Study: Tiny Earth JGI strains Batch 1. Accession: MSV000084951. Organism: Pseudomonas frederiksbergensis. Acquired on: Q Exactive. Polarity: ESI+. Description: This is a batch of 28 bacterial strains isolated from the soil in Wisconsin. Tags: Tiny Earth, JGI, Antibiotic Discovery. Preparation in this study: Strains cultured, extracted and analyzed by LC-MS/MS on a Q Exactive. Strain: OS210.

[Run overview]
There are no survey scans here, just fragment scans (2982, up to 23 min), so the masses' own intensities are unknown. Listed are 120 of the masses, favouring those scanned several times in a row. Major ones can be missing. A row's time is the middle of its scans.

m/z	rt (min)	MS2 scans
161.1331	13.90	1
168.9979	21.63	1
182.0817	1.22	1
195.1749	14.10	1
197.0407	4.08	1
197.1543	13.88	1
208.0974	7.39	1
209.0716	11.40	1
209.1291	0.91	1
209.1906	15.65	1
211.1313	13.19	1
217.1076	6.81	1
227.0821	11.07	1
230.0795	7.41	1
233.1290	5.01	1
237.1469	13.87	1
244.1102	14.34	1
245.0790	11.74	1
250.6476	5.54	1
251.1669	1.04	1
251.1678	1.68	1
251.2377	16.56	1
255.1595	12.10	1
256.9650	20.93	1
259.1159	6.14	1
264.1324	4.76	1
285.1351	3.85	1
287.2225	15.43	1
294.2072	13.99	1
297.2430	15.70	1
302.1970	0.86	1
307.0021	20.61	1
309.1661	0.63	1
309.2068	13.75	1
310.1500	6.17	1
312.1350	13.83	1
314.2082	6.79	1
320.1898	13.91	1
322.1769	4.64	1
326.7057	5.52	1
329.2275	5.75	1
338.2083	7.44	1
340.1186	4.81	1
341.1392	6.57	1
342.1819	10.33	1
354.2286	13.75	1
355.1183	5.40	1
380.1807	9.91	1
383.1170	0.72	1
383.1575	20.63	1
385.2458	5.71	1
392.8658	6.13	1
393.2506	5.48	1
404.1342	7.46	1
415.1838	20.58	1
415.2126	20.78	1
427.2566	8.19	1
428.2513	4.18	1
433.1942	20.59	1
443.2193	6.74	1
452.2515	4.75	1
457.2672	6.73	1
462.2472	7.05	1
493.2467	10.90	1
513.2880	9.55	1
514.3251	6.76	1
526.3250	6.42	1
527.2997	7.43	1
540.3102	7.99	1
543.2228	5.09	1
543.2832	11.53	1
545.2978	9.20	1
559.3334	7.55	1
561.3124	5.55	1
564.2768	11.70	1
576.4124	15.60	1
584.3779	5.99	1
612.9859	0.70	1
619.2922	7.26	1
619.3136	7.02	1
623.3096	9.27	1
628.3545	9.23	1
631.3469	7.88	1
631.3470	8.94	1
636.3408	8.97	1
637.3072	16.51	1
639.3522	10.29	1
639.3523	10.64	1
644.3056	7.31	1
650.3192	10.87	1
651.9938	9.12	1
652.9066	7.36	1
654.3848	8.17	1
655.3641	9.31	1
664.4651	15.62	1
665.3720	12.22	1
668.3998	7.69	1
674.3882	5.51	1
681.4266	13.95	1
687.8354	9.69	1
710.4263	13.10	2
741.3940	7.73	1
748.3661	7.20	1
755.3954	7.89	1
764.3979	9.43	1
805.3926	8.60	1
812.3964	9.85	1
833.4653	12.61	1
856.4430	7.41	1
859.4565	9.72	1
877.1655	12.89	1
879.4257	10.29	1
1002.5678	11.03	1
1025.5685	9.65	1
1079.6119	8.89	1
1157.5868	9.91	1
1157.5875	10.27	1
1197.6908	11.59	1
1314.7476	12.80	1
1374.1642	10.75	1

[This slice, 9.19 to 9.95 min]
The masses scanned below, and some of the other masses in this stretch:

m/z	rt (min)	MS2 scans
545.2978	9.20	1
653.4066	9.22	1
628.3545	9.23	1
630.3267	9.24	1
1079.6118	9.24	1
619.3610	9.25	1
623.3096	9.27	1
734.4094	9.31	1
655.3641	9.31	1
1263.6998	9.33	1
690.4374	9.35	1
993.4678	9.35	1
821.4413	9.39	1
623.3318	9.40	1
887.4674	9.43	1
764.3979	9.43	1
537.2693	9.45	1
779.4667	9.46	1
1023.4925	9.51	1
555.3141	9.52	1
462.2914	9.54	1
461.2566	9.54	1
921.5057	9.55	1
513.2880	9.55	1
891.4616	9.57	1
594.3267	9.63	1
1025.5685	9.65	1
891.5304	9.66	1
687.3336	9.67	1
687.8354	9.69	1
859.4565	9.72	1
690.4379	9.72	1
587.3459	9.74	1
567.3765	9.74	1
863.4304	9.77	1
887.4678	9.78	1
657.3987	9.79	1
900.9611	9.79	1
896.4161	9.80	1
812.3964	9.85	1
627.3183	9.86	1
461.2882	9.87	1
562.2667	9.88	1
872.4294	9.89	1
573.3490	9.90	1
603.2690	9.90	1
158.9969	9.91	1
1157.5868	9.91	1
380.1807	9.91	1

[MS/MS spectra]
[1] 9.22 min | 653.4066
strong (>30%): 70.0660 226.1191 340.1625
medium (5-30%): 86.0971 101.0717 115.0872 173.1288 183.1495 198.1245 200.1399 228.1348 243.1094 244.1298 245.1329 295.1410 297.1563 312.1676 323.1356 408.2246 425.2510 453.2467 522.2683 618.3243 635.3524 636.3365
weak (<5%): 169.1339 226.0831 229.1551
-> Fragments with one fitting formula: 173.1288 C8H17N2O2+, 115.0872 C5H11N2O+, 101.0717 C4H9N2O+, 86.0971 C5H12N+.

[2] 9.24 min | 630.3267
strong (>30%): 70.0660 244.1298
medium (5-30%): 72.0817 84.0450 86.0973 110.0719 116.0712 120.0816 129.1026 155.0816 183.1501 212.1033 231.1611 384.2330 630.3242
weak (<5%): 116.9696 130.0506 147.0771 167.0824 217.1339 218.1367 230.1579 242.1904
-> Fragments with one fitting formula: 155.0816 C7H11N2O2+, 129.1026 C6H13N2O+, 120.0816 C8H10N+, 116.0712 C5H10NO2+, 110.0719 C5H8N3+, 84.0450 C4H6NO+.

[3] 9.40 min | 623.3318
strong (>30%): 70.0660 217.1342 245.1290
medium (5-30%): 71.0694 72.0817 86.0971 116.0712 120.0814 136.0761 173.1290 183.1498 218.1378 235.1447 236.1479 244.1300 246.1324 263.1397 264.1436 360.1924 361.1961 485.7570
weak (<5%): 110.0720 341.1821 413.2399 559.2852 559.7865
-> Fragments with one fitting formula: 173.1290 C8H17N2O2+, 136.0761 C8H10NO+, 120.0814 C8H10N+, 116.0712 C5H10NO2+, 86.0971 C5H12N+. Commonly read as 136.0761 (tyrosine immonium), though other structures fit.

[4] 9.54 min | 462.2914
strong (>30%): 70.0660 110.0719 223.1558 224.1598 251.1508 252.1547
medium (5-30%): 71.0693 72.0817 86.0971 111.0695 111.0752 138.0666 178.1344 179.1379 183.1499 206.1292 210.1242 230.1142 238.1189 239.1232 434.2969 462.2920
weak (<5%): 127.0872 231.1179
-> Fragments with one fitting formula: 138.0666 C6H8N3O+, 110.0719 C5H8N3+, 86.0971 C5H12N+. Commonly read as 110.0719 (histidine immonium), though other structures fit.

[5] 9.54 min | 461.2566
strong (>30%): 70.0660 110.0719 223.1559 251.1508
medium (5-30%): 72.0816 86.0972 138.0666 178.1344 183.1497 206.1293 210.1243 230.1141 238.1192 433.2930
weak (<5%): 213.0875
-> Fragments with one fitting formula: 138.0666 C6H8N3O+, 110.0719 C5H8N3+, 86.0972 C5H12N+. Commonly read as 110.0719 (histidine immonium), though other structures fit.

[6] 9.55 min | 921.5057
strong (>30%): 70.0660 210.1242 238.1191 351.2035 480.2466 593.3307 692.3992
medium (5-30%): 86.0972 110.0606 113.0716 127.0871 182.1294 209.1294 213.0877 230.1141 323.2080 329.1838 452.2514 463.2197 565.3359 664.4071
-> Fragments with one fitting formula: 127.0871 C6H11N2O+, 113.0716 C5H9N2O+, 110.0606 C6H8NO+, 86.0972 C5H12N+.

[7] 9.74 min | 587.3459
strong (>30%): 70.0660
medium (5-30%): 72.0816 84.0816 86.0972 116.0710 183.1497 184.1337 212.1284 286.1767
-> The ion is C31H47N4O7+. Another ion of the same compound would help confirm this. Confidence 0.93.
Peak assignments: 286.1767 = C13H24N3O4+ | 212.1284 = C11H18NO3+ | 184.1337 = C10H18NO2+ | 183.1497 = C10H19N2O+ | 116.0710 = C5H10NO2+ | 86.0972 = C5H12N+ | 84.0816 = C5H10N+ | 72.0816 = C4H10N+ | 70.0660 = C4H8N+

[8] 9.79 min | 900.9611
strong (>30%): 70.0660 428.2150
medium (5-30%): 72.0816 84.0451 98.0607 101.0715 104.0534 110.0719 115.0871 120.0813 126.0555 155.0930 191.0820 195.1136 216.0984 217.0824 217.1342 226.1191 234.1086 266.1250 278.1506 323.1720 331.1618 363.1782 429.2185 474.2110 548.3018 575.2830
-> Fragments with one fitting formula: 155.0930 C6H11N4O+, 126.0555 C6H8NO2+, 120.0813 C8H10N+, 115.0871 C5H11N2O+, 110.0719 C5H8N3+, 101.0715 C4H9N2O+, 98.0607 C5H8NO+, 84.0451 C4H6NO+.

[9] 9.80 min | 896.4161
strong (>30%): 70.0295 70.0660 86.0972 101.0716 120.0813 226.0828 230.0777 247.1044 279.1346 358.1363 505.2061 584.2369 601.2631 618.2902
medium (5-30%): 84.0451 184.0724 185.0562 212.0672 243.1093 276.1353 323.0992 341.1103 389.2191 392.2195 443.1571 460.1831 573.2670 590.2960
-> Likely formula C42H57N9O13 ([M+H]+, ion C42H58N9O13+). Confidence 0.94. Likely class: Polypeptides.
Peak assignments: 590.2960 = C27H40N7O8+ | 573.2670 = C26H41N2O12+ | 392.2195 = C20H30N3O5+ | 341.1103 = C13H17N4O7+ | 279.1346 = C14H19N2O4+ | 276.1353 = C14H18N3O3+ | 247.1044 = C8H15N4O5+ | 230.0777 = C8H12N3O5+ | 226.0828 = C9H12N3O4+ | 212.0672 = C8H10N3O4+ | 185.0562 = C7H9N2O4+ | 120.0813 = C8H10N+ | 101.0716 = C4H9N2O+ | 86.0972 = C5H12N+ | 84.0451 = C4H6NO+ | 70.0660 = C4H8N+ | 70.0295 = C3H4NO+

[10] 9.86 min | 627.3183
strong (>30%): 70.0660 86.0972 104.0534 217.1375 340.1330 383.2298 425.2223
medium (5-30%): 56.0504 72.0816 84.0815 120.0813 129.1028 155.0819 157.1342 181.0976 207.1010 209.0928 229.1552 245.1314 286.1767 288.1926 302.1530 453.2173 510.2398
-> Likely formula C28H46N6O8S ([M+H]+, ion C28H47N6O8S+). Confidence 0.96. Likely class: Polypeptides.
Candidates for C28H46N6O8S [M+H]+, with the chance of each: CCC(C)C(NC(=O)C(CCSC)NC(=O)C1CCCN1C(=O)C1CCC(=O)N1)C(=O)NCC(=O)NC(C(=O)O)C(C)C (in silico) 0.18 | other 0.82
Peak assignments: 510.2398 = C23H36N5O6S+ | 453.2173 = C21H33N4O5S+ | 383.2298 = C18H31N4O5+ | 288.1926 = C13H26N3O4+ | 286.1767 = C13H24N3O4+ | 229.1552 = C11H21N2O3+ | 217.1375 = C10H21N2OS+ | 209.0928 = C10H13N2O3+ | 181.0976 = C9H13N2O2+ | 157.1342 = C8H17N2O+ | 155.0819 = C7H11N2O2+ | 129.1028 = C6H13N2O+ | 120.0813 = C8H10N+ | 104.0534 = C4H10NS+ | 86.0972 = C5H12N+ | 84.0815 = C5H10N+ | 72.0816 = C4H10N+ | 70.0660 = C4H8N+ | 56.0504 = C3H6N+

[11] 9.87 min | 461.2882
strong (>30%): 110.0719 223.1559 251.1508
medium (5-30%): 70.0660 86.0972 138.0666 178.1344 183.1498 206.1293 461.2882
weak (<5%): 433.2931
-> Fragments with one fitting formula: 138.0666 C6H8N3O+, 110.0719 C5H8N3+, 86.0972 C5H12N+. Commonly read as 110.0719 (histidine immonium), though other structures fit. Candidate ion formulas, none certain: C23H37N6O4+, score 0.16.

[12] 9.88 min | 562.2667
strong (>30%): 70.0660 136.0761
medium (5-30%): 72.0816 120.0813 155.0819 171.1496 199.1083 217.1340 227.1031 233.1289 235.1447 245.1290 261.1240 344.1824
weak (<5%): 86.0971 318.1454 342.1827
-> Likely formula C30H35N5O6 ([M+H]+, ion C30H36N5O6+). Confidence 0.99. Likely class: Carboxylic acids and derivatives.
Peak assignments: 344.1824 = C15H26N3O6+ | 342.1827 = C19H24N3O3+ | 318.1454 = C16H20N3O4+ | 261.1240 = C14H17N2O3+ | 245.1290 = C14H17N2O2+ | 235.1447 = C13H19N2O2+ | 233.1289 = C13H17N2O2+ | 227.1031 = C10H15N2O4+ | 217.1340 = C13H17N2O+ | 199.1083 = C9H15N2O3+ | 171.1496 = C9H19N2O+ | 155.0819 = C7H11N2O2+ | 136.0761 = C8H10NO+ | 120.0813 = C8H10N+ | 86.0971 = C5H12N+ | 72.0816 = C4H10N+ | 70.0660 = C4H8N+

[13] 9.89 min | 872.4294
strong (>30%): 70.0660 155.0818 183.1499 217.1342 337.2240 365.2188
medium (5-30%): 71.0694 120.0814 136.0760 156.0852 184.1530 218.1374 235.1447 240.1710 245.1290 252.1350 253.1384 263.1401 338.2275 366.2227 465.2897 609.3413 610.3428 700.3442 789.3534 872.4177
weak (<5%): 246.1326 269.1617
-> Fragments with one fitting formula: 155.0818 C7H11N2O2+, 136.0760 C8H10NO+, 120.0814 C8H10N+. Commonly read as 136.0760 (tyrosine immonium), though other structures fit.

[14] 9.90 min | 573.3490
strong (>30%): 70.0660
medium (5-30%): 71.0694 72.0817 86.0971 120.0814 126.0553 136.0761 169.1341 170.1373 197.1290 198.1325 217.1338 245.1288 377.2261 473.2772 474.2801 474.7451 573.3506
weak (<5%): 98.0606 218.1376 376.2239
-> Likely formula C30H45N5O6 ([M+H]+, ion C30H46N5O6+). The selected precursor is its M+1 isotope peak. Confidence 0.74.

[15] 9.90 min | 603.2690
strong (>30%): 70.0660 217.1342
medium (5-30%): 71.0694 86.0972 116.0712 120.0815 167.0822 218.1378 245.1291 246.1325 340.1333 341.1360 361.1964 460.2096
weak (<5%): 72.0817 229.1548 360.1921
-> Best ion formula, uncertain: C29H40N5O7S+. The selected precursor is its M+1 isotope peak. Confidence 0.67.

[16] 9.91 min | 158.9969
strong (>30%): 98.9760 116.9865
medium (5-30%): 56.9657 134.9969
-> Reads as inorganic or metal-containing ion. Confidence 0.80.

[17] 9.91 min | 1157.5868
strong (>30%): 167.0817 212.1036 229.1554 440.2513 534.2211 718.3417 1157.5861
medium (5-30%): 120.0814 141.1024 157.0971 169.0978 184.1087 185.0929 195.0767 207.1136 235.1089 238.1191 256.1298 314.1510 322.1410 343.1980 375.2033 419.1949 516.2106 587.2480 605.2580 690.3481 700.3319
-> Best ion formula, uncertain: C53H81N12O17+. Confidence 0.56.
Peak assignments: 1157.5861 = C53H81N12O17+ (precursor) | 322.1410 = C15H20N3O5+ | 314.1510 = C17H20N3O3+ | 256.1298 = C11H18N3O4+ | 238.1191 = C11H16N3O3+ | 235.1089 = C12H15N2O3+ | 229.1554 = C11H21N2O3+ | 212.1036 = C9H14N3O3+ | 207.1136 = C11H15N2O2+ | 195.0767 = C9H11N2O3+ | 185.0929 = C8H13N2O3+ | 184.1087 = C8H14N3O2+ | 169.0978 = C8H13N2O2+ | 167.0817 = C8H11N2O2+ | 157.0971 = C7H13N2O2+ | 141.1024 = C7H13N2O+ | 120.0814 = C8H10N+

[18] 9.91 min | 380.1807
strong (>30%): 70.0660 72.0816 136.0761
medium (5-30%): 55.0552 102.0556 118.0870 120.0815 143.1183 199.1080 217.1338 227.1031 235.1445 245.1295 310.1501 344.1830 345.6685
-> Fragments with one fitting formula: 143.1183 C7H15N2O+, 136.0761 C8H10NO+, 120.0815 C8H10N+, 118.0870 C5H12NO2+, 102.0556 C4H8NO2+. Commonly read as 136.0761 (tyrosine immonium), though other structures fit.

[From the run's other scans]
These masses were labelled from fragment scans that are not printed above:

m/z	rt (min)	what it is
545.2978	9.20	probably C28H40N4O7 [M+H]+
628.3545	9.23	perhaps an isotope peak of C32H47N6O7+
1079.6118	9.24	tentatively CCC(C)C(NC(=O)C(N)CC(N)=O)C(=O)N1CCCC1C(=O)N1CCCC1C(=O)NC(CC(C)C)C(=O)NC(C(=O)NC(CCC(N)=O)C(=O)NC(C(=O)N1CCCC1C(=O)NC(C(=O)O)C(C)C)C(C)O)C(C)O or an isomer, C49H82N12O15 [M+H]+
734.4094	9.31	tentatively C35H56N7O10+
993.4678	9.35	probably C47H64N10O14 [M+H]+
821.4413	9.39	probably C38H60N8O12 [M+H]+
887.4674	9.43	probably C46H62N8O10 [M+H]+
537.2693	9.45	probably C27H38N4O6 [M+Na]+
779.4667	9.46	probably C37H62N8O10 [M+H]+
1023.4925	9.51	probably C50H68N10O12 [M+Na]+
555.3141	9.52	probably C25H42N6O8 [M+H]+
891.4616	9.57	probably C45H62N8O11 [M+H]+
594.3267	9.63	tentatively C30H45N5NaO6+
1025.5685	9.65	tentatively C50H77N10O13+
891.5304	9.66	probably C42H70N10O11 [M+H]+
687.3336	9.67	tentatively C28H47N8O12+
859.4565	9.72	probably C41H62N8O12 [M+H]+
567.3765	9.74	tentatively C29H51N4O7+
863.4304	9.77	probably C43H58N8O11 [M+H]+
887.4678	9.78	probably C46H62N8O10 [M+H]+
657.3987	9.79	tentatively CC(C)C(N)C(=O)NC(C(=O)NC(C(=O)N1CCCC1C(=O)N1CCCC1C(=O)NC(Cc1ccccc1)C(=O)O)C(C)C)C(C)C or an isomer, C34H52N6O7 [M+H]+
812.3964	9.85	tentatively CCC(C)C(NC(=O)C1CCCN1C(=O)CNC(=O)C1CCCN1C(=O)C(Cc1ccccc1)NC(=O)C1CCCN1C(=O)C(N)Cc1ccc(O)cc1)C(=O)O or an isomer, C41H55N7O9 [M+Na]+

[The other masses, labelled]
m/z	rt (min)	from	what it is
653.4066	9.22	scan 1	no label
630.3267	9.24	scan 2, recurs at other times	no label (perhaps background, or a peak's tail)
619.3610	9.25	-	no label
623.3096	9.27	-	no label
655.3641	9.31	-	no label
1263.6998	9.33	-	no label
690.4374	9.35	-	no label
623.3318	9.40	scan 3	no label
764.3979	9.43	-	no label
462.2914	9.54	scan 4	no label
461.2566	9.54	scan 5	no label
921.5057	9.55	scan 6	no label
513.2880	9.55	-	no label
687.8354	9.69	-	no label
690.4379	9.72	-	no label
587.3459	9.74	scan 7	probably C31H47N4O7+
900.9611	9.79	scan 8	no label
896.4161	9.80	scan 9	probably C42H57N9O13 [M+H]+
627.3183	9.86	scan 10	probably C28H46N6O8S [M+H]+
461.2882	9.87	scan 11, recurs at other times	no label (perhaps background, or a peak's tail)
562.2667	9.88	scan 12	probably C30H35N5O6 [M+H]+
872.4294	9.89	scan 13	no label
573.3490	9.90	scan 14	perhaps an isotope peak of C30H46N5O6+
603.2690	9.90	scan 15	perhaps an isotope peak of C29H40N5O7S+
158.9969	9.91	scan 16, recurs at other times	probably an inorganic or metal-containing ion (perhaps background, or a peak's tail)
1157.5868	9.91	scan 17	tentatively C53H81N12O17+
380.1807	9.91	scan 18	no label